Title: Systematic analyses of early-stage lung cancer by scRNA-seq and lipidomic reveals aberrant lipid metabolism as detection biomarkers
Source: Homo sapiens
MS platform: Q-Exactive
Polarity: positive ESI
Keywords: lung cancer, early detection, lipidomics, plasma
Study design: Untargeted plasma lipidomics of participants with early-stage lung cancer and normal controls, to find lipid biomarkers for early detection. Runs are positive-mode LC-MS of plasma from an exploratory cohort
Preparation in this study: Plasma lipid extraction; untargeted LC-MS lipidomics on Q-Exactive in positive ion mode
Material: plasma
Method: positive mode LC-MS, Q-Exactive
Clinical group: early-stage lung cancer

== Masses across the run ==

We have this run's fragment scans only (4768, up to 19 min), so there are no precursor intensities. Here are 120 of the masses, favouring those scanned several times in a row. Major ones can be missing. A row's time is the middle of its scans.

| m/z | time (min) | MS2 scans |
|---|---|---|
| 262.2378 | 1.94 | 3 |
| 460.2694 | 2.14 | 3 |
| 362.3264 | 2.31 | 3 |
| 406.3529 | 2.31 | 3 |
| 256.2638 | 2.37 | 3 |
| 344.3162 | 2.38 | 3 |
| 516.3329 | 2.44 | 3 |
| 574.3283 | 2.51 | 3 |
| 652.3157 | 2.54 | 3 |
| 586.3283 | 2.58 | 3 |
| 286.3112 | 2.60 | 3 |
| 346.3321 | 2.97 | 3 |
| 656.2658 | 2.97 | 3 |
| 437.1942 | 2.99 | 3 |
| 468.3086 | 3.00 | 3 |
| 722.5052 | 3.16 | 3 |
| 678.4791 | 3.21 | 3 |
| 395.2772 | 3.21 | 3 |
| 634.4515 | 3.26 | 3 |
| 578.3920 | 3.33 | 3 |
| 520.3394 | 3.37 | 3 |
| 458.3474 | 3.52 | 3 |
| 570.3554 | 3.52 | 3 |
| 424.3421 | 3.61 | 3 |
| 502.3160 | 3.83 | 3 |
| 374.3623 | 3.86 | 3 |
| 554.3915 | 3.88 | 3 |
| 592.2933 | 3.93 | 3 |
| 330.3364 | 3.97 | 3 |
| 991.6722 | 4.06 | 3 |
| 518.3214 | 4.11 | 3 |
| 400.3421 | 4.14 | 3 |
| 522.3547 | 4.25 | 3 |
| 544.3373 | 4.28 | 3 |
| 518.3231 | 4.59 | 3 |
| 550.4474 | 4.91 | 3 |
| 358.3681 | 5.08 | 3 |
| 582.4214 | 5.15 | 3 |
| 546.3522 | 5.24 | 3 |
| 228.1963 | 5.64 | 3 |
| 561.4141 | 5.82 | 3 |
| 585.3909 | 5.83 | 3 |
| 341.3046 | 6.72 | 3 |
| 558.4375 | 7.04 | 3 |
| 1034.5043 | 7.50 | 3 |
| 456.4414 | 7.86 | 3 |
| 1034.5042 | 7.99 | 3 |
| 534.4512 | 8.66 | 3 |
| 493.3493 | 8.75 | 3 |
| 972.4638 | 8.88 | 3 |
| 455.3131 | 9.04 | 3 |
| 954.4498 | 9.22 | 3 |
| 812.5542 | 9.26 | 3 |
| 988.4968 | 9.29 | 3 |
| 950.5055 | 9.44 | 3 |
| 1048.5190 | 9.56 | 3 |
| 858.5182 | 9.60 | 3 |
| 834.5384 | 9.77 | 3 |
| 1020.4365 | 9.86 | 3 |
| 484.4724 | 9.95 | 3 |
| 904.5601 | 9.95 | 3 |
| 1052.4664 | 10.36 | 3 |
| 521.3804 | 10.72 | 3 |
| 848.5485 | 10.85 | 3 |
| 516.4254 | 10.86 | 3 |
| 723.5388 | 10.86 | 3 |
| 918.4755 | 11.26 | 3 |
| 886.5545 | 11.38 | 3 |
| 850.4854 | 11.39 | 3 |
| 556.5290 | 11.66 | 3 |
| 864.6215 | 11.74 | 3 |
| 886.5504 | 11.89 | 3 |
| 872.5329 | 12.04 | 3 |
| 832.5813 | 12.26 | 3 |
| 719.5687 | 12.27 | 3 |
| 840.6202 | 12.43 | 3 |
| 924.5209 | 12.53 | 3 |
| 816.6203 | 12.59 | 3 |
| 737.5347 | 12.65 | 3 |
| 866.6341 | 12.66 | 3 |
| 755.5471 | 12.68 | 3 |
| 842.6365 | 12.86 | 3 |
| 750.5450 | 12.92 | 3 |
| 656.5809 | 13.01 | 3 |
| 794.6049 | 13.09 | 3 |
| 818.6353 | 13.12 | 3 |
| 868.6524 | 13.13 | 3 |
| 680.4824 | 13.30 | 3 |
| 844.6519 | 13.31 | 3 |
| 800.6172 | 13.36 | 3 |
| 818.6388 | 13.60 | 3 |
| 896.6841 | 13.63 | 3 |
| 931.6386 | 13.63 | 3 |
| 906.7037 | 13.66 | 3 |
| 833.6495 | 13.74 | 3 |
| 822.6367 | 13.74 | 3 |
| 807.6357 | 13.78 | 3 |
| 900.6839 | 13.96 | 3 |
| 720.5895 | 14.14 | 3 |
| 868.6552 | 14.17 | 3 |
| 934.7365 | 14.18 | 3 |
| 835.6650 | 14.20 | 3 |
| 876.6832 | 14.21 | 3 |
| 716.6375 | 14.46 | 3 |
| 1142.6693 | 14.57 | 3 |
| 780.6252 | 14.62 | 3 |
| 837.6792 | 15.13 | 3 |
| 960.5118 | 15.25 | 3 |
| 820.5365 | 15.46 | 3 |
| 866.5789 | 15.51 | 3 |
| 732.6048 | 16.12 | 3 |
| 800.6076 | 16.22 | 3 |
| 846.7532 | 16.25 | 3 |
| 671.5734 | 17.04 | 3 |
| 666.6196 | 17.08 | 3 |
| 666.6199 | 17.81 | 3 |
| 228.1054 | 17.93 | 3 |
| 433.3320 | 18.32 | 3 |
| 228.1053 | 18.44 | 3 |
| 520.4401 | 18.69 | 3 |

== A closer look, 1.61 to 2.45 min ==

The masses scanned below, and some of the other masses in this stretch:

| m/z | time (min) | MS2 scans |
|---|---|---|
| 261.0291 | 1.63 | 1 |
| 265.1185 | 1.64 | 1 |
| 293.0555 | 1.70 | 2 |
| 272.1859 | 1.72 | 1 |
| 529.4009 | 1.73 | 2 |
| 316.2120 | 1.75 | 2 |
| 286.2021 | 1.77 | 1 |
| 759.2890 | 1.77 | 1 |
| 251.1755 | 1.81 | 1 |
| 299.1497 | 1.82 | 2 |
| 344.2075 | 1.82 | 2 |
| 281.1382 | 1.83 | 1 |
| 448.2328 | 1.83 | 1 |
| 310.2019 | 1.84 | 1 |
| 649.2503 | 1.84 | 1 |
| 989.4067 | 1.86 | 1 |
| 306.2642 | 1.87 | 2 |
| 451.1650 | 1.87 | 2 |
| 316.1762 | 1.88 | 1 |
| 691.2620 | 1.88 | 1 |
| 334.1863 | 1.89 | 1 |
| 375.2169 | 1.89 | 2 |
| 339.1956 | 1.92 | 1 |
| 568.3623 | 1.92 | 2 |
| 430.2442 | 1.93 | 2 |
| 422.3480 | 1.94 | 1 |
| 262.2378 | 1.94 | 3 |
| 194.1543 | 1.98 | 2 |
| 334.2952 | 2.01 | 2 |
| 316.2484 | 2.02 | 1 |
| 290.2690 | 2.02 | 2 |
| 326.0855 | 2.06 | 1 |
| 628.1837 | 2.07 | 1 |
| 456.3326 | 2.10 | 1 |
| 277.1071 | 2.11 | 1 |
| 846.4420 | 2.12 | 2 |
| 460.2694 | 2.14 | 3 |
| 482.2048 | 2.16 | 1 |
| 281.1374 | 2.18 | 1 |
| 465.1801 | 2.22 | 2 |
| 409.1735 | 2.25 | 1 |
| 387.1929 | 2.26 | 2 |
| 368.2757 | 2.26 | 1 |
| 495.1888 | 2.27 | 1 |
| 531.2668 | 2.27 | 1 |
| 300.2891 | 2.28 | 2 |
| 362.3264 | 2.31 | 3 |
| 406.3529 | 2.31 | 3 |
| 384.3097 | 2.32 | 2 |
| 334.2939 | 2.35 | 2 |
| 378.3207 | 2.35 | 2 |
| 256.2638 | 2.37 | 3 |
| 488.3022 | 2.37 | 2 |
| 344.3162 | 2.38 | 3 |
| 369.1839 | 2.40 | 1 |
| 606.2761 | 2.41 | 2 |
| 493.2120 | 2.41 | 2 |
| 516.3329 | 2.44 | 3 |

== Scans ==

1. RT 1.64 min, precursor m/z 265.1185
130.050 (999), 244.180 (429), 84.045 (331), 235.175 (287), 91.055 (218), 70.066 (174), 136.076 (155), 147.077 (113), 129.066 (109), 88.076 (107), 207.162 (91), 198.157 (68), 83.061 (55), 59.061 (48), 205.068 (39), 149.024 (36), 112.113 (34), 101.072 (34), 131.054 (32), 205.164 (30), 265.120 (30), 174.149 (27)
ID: Composition C13H17N2O4+; not identified further. Possibly formed in the source.
Assigned peaks: 265.120 C13H17N2O4+ precursor; 147.077 C5H11N2O3+ (C8H6O lost); 136.076 C8H10NO+ (C5H7NO3 lost); 130.050 C5H8NO3+ (C8H9NO lost); 129.066 C5H9N2O2+ (C8H8O2 lost); 91.055 C7H7+ (C6H10N2O4 lost); 88.076 C4H10NO+ (C9H7NO3 lost); 84.045 C4H6NO+ (C9H11NO3 lost); 83.061 C4H7N2+ (C9H10O4 lost); 70.066 C4H8N+ (C9H9NO4 lost); 59.061 C2H7N2+

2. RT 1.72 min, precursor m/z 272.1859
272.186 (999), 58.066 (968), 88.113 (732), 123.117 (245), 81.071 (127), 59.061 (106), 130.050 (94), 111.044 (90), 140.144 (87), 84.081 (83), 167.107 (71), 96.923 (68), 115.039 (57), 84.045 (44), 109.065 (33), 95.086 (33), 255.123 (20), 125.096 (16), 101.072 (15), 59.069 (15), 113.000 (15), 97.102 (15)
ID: C14H26NO4+; most likely C14H25NO4 as [M+H]+. No structure assigned.
Structure candidates for C14H25NO4 [M+H]+, most likely first: CC1(C)CC(OC(=O)CCCC(=O)O)CC(C)(C)N1 28%; COC(=O)CCC(=O)OC1CC(C)(C)NC(C)(C)C1 20%; none of these 52%
Assigned peaks: 272.186 C14H26NO4+ precursor; 167.107 C10H15O2+ (C4H11NO2 lost); 140.144 C9H18N+ (C5H8O4 lost); 130.050 C5H8NO3+ (C9H18O lost); 123.117 C9H15+ (C5H11NO4 lost); 115.039 C5H7O3+ (C9H19NO lost); 111.044 C6H7O2+ (C8H19NO2 lost); 88.113 C5H14N+ (C9H12O4 lost); 84.081 C5H10N+ (C9H16O4 lost); 84.045 C4H6NO+ (C10H20O3 lost); 81.071 C6H9+ (C8H17NO4 lost); 58.066 C3H8N+

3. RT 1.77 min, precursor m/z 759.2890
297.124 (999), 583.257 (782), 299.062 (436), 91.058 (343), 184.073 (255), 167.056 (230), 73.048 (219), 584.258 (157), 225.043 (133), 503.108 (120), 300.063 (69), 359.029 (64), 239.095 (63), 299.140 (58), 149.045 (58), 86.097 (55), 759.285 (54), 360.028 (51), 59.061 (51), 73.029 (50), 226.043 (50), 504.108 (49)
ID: Mass differences fit C6H8O6 to 583.257. Fragments with one fitting formula: 86.097 C5H12N+, 73.029 C3H5O2+, 59.061 C2H7N2+.

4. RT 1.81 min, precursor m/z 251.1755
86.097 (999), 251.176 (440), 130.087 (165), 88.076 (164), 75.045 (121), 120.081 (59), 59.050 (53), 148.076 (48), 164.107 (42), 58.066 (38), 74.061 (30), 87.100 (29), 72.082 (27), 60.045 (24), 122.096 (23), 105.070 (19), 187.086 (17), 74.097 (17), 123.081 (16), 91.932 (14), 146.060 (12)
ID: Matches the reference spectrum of Lidocaine-N-Oxide. Formula C14H22N2O2, ion [M+H]+, structure CC[N+]([O-])(CC)CC(=O)Nc1c(C)cccc1C.
Assigned peaks: 251.176 C14H23N2O2+ precursor; 164.107 C10H14NO+ (piece *CC(=O)Nc1c(C)cccc1C); 148.076 C9H10NO+ (piece *C(=O)Nc1c(C)cccc1C); 130.087 C6H12NO2+ (piece *C(=O)C[N+]([O-])(CC)CC); 123.081 C8H11O+ (C6H12N2O lost); 122.096 C8H12N+ (piece *Nc1c(C)cccc1C); 120.081 C8H10N+ (piece *Nc1c(C)cccc1C); 105.070 C8H9+ (piece *c1c(C)cccc1C); 88.076 C4H10NO+ (piece *[N+]([O-])(CC)CC); 86.097 C5H12N+ (C9H11NO2 lost); 74.097 C4H12N+ (C10H11NO2 lost); 74.061 C3H8NO+ (C11H15NO lost); 72.082 C4H10N+ (C10H13NO2 lost); 60.045 C2H6NO+ (C12H17NO lost); 58.066 C3H8N+ (C11H15NO2 lost)

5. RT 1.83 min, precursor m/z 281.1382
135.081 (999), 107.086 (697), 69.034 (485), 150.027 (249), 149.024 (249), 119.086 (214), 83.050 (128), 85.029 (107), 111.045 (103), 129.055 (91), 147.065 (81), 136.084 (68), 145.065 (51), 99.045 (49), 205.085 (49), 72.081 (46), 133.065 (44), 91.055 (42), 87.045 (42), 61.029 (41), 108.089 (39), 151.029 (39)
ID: Composition C15H21O5+; not identified further.
Structure candidates for C15H22O6 [M+H-H2O]+, most likely first: Cc1ccc(C2OC(CO)C(O)C(C(O)CO)O2)cc1C 27%; Cc1ccc(C2OCC(O)C(C(O)C(O)CO)O2)cc1C 9%; Cc1ccc(C2OCC(O)C(C(O)C(O)CO)O2)c(C)c1 7%; none of these 57%
Assigned peaks: 205.085 C12H13O3+ (C3H8O2 lost); 149.024 C8H5O3+ (C7H16O2 lost); 147.065 C6H11O4+ (C9H10O lost); 145.065 C10H9O+ (C5H12O4 lost); 135.081 C9H11O+ (C6H10O4 lost); 133.065 C9H9O+ (C6H12O4 lost); 129.055 C6H9O3+ (C9H12O2 lost); 119.086 C9H11+ (C6H10O5 lost); 111.045 C6H7O2+ (C9H14O3 lost); 107.086 C8H11+ (C7H10O5 lost); 99.045 C5H7O2+ (C10H14O3 lost); 91.055 C7H7+ (C8H14O5 lost); 87.045 C4H7O2+ (C11H14O3 lost); 85.029 C4H5O2+ (C11H16O3 lost); 83.050 C5H7O+ (C10H14O4 lost); 69.034 C4H5O+; 61.029 C2H5O2+

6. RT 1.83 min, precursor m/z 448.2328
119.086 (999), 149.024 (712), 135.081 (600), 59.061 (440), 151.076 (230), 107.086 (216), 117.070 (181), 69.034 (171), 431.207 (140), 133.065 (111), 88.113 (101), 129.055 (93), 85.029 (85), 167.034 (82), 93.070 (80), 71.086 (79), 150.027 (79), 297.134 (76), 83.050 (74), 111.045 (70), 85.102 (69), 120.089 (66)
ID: C24H34NO7+; most likely C24H30O7 as [M+NH4]+. No structure assigned.
Assigned peaks: 431.207 C24H31O7+ (NH3 lost); 297.134 C15H21O6+ (C9H13NO lost); 167.034 C8H7O4+; 151.076 C9H11O2+; 149.024 C8H5O3+; 135.081 C9H11O+; 133.065 C9H9O+; 129.055 C6H9O3+; 119.086 C9H11+; 117.070 C9H9+; 111.045 C6H7O2+; 107.086 C8H11+; 93.070 C7H9+; 85.102 C6H13+; 85.029 C4H5O2+; 83.050 C5H7O+; 71.086 C5H11+; 69.034 C4H5O+

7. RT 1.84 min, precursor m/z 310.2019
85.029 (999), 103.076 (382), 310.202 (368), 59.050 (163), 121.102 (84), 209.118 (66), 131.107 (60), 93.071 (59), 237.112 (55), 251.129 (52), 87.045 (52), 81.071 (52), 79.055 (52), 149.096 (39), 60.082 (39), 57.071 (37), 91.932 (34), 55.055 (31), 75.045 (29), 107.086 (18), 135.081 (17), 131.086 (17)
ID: CAR 10:3, C17H27NO4, [M+H]+; acylcarnitine by its class-specific fragments.
Assigned peaks: 310.202 C17H28NO4+ precursor; 251.129 C14H19O4+ (C3H9N lost); 237.112 C13H17O4+ (C4H11N lost); 209.118 C12H17O3+ (C5H11NO lost); 131.107 C7H15O2+ (C10H13NO2 lost); 121.102 C9H13+ (C8H15NO4 lost); 103.076 C5H11O2+; 93.071 C7H9+; 87.045 C4H7O2+; 85.029 C4H5O2+; 81.071 C6H9+; 79.055 C6H7+; 59.050 C3H7O+

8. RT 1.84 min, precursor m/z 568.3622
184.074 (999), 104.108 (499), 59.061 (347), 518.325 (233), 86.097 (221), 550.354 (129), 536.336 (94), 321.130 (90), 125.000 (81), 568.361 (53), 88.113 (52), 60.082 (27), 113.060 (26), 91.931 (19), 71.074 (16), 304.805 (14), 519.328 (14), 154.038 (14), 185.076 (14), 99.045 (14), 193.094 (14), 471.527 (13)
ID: C27H55NO9P+; most likely C27H54NO9P as [M+H]+. No structure assigned. Likely class: Glycerophospholipids.
Structure candidates for C27H54NO9P [M+H]+, most likely first: COC(=O)CCCCCCCCCCCCCCCCC(=O)OCC(O)COP(=O)([O-])OCC[N+](C)(C)C (in silico) 14%; none of these 86%
Assigned peaks: 568.361 C27H55NO9P+ precursor; 550.354 C27H53NO8P+ (H2O lost); 536.336 C26H51NO8P+ (CH4O lost); 518.325 C26H49NO7P+; 321.130 C10H26O9P+; 184.074 C5H15NO4P+; 125.000 C2H6O4P+; 104.108 C5H14NO+; 88.113 C5H14N+; 86.097 C5H12N+

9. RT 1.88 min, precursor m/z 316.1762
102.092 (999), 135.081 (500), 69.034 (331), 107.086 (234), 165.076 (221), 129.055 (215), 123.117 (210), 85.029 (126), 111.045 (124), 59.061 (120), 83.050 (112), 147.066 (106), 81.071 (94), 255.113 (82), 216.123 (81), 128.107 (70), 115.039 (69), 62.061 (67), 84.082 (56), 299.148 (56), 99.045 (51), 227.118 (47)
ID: Composition C15H26NO6+; not identified further.
Assigned peaks: 299.148 C15H23O6+ (NH3 lost); 216.123 C10H18NO4+ (C5H8O2 lost); 165.076 C6H13O5+ (C9H13NO lost); 147.066 C6H11O4+ (C9H15NO2 lost); 135.081 C9H11O+ (C6H15NO5 lost); 129.055 C6H9O3+ (C9H17NO3 lost); 123.117 C9H15+ (C6H11NO6 lost); 115.039 C5H7O3+; 111.045 C6H7O2+; 107.086 C8H11+; 99.045 C5H7O2+; 85.029 C4H5O2+; 83.050 C5H7O+; 81.071 C6H9+; 69.034 C4H5O+

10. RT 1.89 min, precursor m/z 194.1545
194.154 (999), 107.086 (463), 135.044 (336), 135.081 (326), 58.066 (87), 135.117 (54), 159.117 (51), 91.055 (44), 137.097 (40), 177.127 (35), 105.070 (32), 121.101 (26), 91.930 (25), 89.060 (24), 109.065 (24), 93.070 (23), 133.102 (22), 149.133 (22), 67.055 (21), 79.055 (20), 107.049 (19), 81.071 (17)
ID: Composition C12H20NO+; not identified further.
Assigned peaks: 194.154 C12H20NO+ precursor; 177.127 C12H17O+ (NH3 lost); 159.117 C12H15+ (H2O + NH3 lost); 149.133 C11H17+ (CH3NO lost); 137.097 C9H13O+ (C3H7N lost); 135.117 C10H15+ (C2H5NO lost); 135.081 C9H11O+ (C3H9N lost); 133.102 C10H13+ (C2H7NO lost); 121.101 C9H13+ (C3H7NO lost); 109.065 C7H9O+ (C5H11N lost); 107.086 C8H11+ (C4H9NO lost); 107.049 C7H7O+ (C5H13N lost); 105.070 C8H9+ (C4H11NO lost); 93.070 C7H9+ (C5H11NO lost); 91.055 C7H7+ (C5H13NO lost); 79.055 C6H7+ (C6H13NO lost); 67.055 C5H7+ (C7H13NO lost); 58.066 C3H8N+ (C9H12O lost)

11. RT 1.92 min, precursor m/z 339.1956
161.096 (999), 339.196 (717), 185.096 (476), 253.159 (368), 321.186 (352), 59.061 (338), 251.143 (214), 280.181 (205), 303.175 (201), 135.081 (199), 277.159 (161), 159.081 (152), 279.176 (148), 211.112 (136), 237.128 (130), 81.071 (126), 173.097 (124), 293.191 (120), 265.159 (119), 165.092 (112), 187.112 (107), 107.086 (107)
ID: Composition C22H27O3+; not identified further. Likely class: Steroids and steroid derivatives.
Assigned peaks: 339.196 C22H27O3+ precursor; 321.186 C22H25O2+ (H2O lost); 303.175 C22H23O+ (2 H2O lost); 293.191 C21H25O+ (CH2O2 lost); 279.176 C20H23O+ (C2H4O2 lost); 277.159 C20H21O+ (C2H6O2 lost); 265.159 C19H21O+ (C3H6O2 lost); 253.159 C18H21O+ (C4H6O2 lost); 251.143 C18H19O+ (C4H8O2 lost); 237.128 C17H17O+ (C5H10O2 lost); 211.112 C15H15O+ (C7H12O2 lost); 187.112 C13H15O+ (C9H12O2 lost); 185.096 C13H13O+ (C9H14O2 lost); 173.097 C12H13O+ (C10H14O2 lost); 165.092 C10H13O2+ (C12H14O lost); 161.096 C11H13O+ (C11H14O2 lost); 159.081 C11H11O+ (C11H16O2 lost); 135.081 C9H11O+; 107.086 C8H11+; 81.071 C6H9+

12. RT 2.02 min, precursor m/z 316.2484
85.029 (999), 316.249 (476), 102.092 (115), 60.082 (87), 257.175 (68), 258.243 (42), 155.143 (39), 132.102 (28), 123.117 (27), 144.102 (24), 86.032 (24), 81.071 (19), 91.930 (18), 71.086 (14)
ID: Lipid CAR 10:0 (C17H33NO4, [M+H]+), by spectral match. (acylcarnitine).
Assigned peaks: 316.249 C17H34NO4+ precursor; 257.175 C14H25O4+ (C3H9N lost); 155.143 C10H19O+ (C7H15NO3 lost); 144.102 C7H14NO2+ (C10H20O2 lost); 85.029 C4H5O2+; 81.071 C6H9+; 71.086 C5H11+; 60.082 C3H10N+

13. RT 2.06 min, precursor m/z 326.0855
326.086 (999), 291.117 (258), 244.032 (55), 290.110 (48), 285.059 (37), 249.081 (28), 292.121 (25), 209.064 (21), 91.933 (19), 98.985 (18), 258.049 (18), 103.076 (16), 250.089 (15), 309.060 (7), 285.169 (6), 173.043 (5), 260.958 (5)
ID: Level 2: Midazolam | C18H13ClFN3 | [M+H]+ | Cc1ncc2n1-c1ccc(Cl)cc1C(c1ccccc1F)=NC2.
Assigned peaks: 326.086 C18H14ClFN3+ precursor; 309.060 C18H11ClFN2+ (NH3 lost); 290.110 C18H13FN3+ (HCl lost); 285.059 C16H11ClFN2+ (C2H3N lost); 258.049 C15H10ClFN+ (C3H4N2 lost); 244.032 C14H8ClFN+ (C4H6N2 lost)

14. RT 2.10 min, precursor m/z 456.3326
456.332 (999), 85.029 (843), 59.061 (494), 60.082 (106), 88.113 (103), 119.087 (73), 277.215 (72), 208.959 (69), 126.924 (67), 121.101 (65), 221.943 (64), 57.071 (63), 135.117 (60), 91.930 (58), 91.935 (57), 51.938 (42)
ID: Level 3: CAR 18:2;O2 | C25H45NO6 | [M+H]+.
Assigned peaks: 456.332 C25H46NO6+ precursor; 135.117 C10H15+; 121.101 C9H13+; 119.087 C9H11+; 88.113 C5H14N+; 85.029 C4H5O2+; 60.082 C3H10N+; 57.071 C4H9+

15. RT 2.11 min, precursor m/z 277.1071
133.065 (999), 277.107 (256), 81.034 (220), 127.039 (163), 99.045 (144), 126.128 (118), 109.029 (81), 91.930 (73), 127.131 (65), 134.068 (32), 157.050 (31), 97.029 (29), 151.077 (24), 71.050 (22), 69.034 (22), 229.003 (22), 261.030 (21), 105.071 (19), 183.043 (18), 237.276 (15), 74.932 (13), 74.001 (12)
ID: Composition C15H17O5+; not identified further.
Assigned peaks: 277.107 C15H17O5+ precursor; 133.065 C9H9O+ (C6H8O4 lost); 127.039 C6H7O3+ (C9H10O2 lost); 109.029 C6H5O2+ (C9H12O3 lost); 99.045 C5H7O2+ (C10H10O3 lost); 81.034 C5H5O+ (C10H12O4 lost)

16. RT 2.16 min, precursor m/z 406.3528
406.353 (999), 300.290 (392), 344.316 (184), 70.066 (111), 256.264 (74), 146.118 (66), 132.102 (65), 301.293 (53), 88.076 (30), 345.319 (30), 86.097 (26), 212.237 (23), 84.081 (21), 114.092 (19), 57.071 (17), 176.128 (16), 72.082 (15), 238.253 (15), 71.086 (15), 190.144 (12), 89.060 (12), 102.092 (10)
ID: Composition C22H48NO5+; not identified further. Likely class: Organonitrogen compounds.
Assigned peaks: 406.353 C22H48NO5+ precursor; 344.316 C20H42NO3+ (C2H6O2 lost); 300.290 C18H38NO2+ (C4H10O3 lost); 256.264 C16H34NO+ (C6H14O4 lost); 212.237 C14H30N+ (C8H18O5 lost); 146.118 C7H16NO2+; 132.102 C6H14NO2+; 114.092 C6H12NO+; 88.076 C4H10NO+; 86.097 C5H12N+; 84.081 C5H10N+; 70.066 C4H8N+; 57.071 C4H9+

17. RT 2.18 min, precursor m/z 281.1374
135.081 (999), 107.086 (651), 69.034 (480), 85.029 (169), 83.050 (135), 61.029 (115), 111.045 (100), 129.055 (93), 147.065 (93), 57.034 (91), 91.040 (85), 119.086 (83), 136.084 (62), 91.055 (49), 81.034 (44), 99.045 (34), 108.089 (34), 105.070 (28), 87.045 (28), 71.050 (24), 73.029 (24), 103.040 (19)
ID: Composition C15H21O5+; not identified further.
Structure candidates for C15H22O6 [M+H-H2O]+, most likely first: Cc1ccc(C2OC(CO)C(O)C(C(O)CO)O2)cc1C 27%; Cc1ccc(C2OCC(O)C(C(O)C(O)CO)O2)cc1C 9%; Cc1ccc(C2OCC(O)C(C(O)C(O)CO)O2)c(C)c1 7%; none of these 57%
Assigned peaks: 147.065 C6H11O4+ (C9H10O lost); 135.081 C9H11O+ (C6H10O4 lost); 129.055 C6H9O3+ (C9H12O2 lost); 119.086 C9H11+ (C6H10O5 lost); 111.045 C6H7O2+ (C9H14O3 lost); 107.086 C8H11+ (C7H10O5 lost); 91.055 C7H7+ (C8H14O5 lost); 91.040 C3H7O3+ (C12H14O2 lost); 85.029 C4H5O2+ (C11H16O3 lost); 83.050 C5H7O+ (C10H14O4 lost); 81.034 C5H5O+; 69.034 C4H5O+; 61.029 C2H5O2+; 57.034 C3H5O+

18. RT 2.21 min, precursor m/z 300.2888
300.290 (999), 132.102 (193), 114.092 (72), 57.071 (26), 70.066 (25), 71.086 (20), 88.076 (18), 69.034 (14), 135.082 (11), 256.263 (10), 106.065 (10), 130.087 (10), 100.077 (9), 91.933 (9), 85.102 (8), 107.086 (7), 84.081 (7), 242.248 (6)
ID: Composition C18H38NO2+; not identified further. Possibly formed in the source.
Assigned peaks: 300.290 C18H38NO2+ precursor; 256.263 C16H34NO+ (C2H4O lost); 132.102 C6H14NO2+ (C12H24 lost); 130.087 C6H12NO2+ (C12H26 lost); 114.092 C6H12NO+ (C12H26O lost); 100.077 C5H10NO+; 88.076 C4H10NO+; 85.102 C6H13+; 71.086 C5H11+; 70.066 C4H8N+; 69.034 C4H5O+; 57.071 C4H9+

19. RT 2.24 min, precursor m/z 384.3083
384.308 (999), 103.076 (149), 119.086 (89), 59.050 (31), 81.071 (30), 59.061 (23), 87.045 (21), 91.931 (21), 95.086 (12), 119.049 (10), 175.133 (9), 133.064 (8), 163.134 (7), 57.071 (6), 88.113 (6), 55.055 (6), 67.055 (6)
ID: Composition C20H43NNaO4+; not identified further. This ion alone may not settle the call.
Assigned peaks: 384.308 C20H43NNaO4+ precursor; 175.133 C9H19O3+; 163.134 C8H19O3+; 119.086 C9H11+; 103.076 C5H11O2+; 95.086 C7H11+; 87.045 C4H7O2+; 81.071 C6H9+; 59.050 C3H7O+; 57.071 C4H9+

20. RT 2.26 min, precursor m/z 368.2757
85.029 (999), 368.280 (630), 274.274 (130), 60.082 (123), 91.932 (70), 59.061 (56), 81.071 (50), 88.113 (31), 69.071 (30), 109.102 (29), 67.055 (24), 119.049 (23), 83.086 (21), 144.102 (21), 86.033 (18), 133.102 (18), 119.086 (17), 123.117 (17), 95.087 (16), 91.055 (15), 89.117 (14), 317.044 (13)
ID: Composition C21H38NO4+; not identified further. Likely class: Fatty Acyls.
Assigned peaks: 368.280 C21H38NO4+ precursor; 85.029 C4H5O2+; 81.071 C6H9+; 60.082 C3H10N+

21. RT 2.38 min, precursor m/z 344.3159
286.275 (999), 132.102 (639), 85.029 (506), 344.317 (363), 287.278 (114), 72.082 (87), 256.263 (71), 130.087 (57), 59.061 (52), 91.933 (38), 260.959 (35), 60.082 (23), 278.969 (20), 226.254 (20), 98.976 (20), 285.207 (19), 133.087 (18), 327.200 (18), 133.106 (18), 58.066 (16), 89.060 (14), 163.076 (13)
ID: Composition C20H42NO3+; not identified further.
Assigned peaks: 344.317 C20H42NO3+ precursor; 286.275 C17H36NO2+ (C3H6O lost); 256.263 C16H34NO+ (C4H8O2 lost); 132.102 C6H14NO2+; 130.087 C6H12NO2+; 85.029 C4H5O2+; 72.082 C4H10N+

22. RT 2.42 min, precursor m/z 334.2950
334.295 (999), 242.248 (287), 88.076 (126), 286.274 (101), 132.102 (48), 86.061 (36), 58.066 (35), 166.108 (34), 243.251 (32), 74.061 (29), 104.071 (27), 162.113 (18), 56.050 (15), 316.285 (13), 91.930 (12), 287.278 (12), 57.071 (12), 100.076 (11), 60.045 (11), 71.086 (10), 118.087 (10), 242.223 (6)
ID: C18H40NO4+; most likely C18H39NO4 as [M+H]+. No structure assigned. Likely class: Organonitrogen compounds.
Structure candidates for C18H39NO4 [M+H]+, most likely first: CCCCCCCCCCCC[N+]([O-])(CCO)CCOCCO (in silico) 12%; 3-[2,3-dihydroxypropyl(dodecyl)amino]propane-1,2-diol, CCCCCCCCCCCCN(CC(O)CO)CC(O)CO 11%; none of these 77%
Assigned peaks: 334.295 C18H40NO4+ precursor; 316.285 C18H38NO3+ (H2O lost); 286.274 C17H36NO2+ (CH4O2 lost); 242.248 C15H32NO+ (C3H8O3 lost); 166.108 C6H16NO4+ (C12H24 lost); 162.113 C7H16NO3+ (C11H24O lost); 132.102 C6H14NO2+; 104.071 C4H10NO2+; 88.076 C4H10NO+; 86.061 C4H8NO+; 74.061 C3H8NO+; 58.066 C3H8N+; 57.071 C4H9+; 56.050 C3H6N+

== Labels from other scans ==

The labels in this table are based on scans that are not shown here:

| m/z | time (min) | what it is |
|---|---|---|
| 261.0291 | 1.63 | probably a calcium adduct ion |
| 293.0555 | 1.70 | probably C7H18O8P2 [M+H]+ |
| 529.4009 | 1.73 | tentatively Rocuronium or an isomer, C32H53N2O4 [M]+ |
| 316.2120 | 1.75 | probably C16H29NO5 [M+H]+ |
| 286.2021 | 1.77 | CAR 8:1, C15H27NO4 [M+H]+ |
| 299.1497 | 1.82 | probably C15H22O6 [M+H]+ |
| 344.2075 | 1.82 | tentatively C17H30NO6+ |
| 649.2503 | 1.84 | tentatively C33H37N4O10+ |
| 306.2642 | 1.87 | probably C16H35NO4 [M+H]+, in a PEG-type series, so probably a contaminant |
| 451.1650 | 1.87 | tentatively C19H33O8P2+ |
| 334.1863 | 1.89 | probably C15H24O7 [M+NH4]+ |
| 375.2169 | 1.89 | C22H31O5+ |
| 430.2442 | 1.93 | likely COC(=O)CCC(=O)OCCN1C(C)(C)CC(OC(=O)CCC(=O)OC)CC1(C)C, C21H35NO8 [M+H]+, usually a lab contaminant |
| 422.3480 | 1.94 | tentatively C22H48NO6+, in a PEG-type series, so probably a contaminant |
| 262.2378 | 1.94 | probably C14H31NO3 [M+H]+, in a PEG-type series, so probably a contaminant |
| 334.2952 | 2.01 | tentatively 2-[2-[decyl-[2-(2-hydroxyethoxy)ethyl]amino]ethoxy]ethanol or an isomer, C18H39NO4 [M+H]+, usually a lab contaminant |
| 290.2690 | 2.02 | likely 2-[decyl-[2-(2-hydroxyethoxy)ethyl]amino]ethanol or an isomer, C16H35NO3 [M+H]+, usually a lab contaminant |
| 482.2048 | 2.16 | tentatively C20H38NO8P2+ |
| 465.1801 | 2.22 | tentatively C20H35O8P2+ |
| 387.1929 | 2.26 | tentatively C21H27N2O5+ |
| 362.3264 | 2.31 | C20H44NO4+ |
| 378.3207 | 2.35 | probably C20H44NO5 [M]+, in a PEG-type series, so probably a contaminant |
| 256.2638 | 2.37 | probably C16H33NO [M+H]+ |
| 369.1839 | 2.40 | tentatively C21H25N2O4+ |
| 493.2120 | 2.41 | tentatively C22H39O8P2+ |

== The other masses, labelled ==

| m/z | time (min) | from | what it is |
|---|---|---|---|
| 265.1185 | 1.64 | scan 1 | C13H17N2O4+ |
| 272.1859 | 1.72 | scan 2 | probably C14H25NO4 [M+H]+ |
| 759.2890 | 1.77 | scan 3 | unknown |
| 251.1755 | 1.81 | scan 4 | putatively Lidocaine-N-Oxide, C14H22N2O2 [M+H]+ |
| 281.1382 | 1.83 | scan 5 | C15H21O5+ |
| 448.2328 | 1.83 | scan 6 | probably C24H30O7 [M+NH4]+ |
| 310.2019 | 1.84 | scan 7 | CAR 10:3, C17H27NO4 [M+H]+ |
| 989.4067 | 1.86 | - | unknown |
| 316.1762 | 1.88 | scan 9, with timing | probably [M+NH4]+ of the molecule that gives 299.1497 (C15H22O6) |
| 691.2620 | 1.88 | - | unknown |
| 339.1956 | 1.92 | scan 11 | C22H27O3+ |
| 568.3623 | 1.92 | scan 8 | probably C27H54NO9P [M+H]+ |
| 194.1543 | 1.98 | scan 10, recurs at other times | C12H20NO+ (perhaps background, or a peak's tail) |
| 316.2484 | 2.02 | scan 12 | putatively CAR 10:0, C17H33NO4 [M+H]+ |
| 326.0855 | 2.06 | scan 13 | putatively Midazolam, C18H13ClFN3 [M+H]+ |
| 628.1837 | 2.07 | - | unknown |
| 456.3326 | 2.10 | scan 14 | CAR 18:2;O2, C25H45NO6 [M+H]+ |
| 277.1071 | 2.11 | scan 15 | C15H17O5+ |
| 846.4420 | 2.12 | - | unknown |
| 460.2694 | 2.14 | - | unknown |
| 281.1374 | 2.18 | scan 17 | C15H21O5+ |
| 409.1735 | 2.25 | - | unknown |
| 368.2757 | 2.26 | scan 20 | C21H38NO4+ |
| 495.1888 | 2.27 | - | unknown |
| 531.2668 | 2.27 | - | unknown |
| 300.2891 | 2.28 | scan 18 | C18H38NO2+ |
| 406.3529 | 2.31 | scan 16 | C22H48NO5+ |
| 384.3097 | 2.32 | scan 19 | probably C20H43NNaO4+ |
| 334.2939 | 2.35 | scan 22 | probably C18H39NO4 [M+H]+, in a PEG-type series, so probably a contaminant |
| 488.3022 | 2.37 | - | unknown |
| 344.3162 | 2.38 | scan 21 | C20H42NO3+ |
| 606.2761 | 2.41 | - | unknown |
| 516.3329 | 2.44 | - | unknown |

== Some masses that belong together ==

- At 1.82 min, 2 masses probably come from one molecule, C15H22O6: 299.1497 [M+H]+ and 316.1762 [M+NH4]+.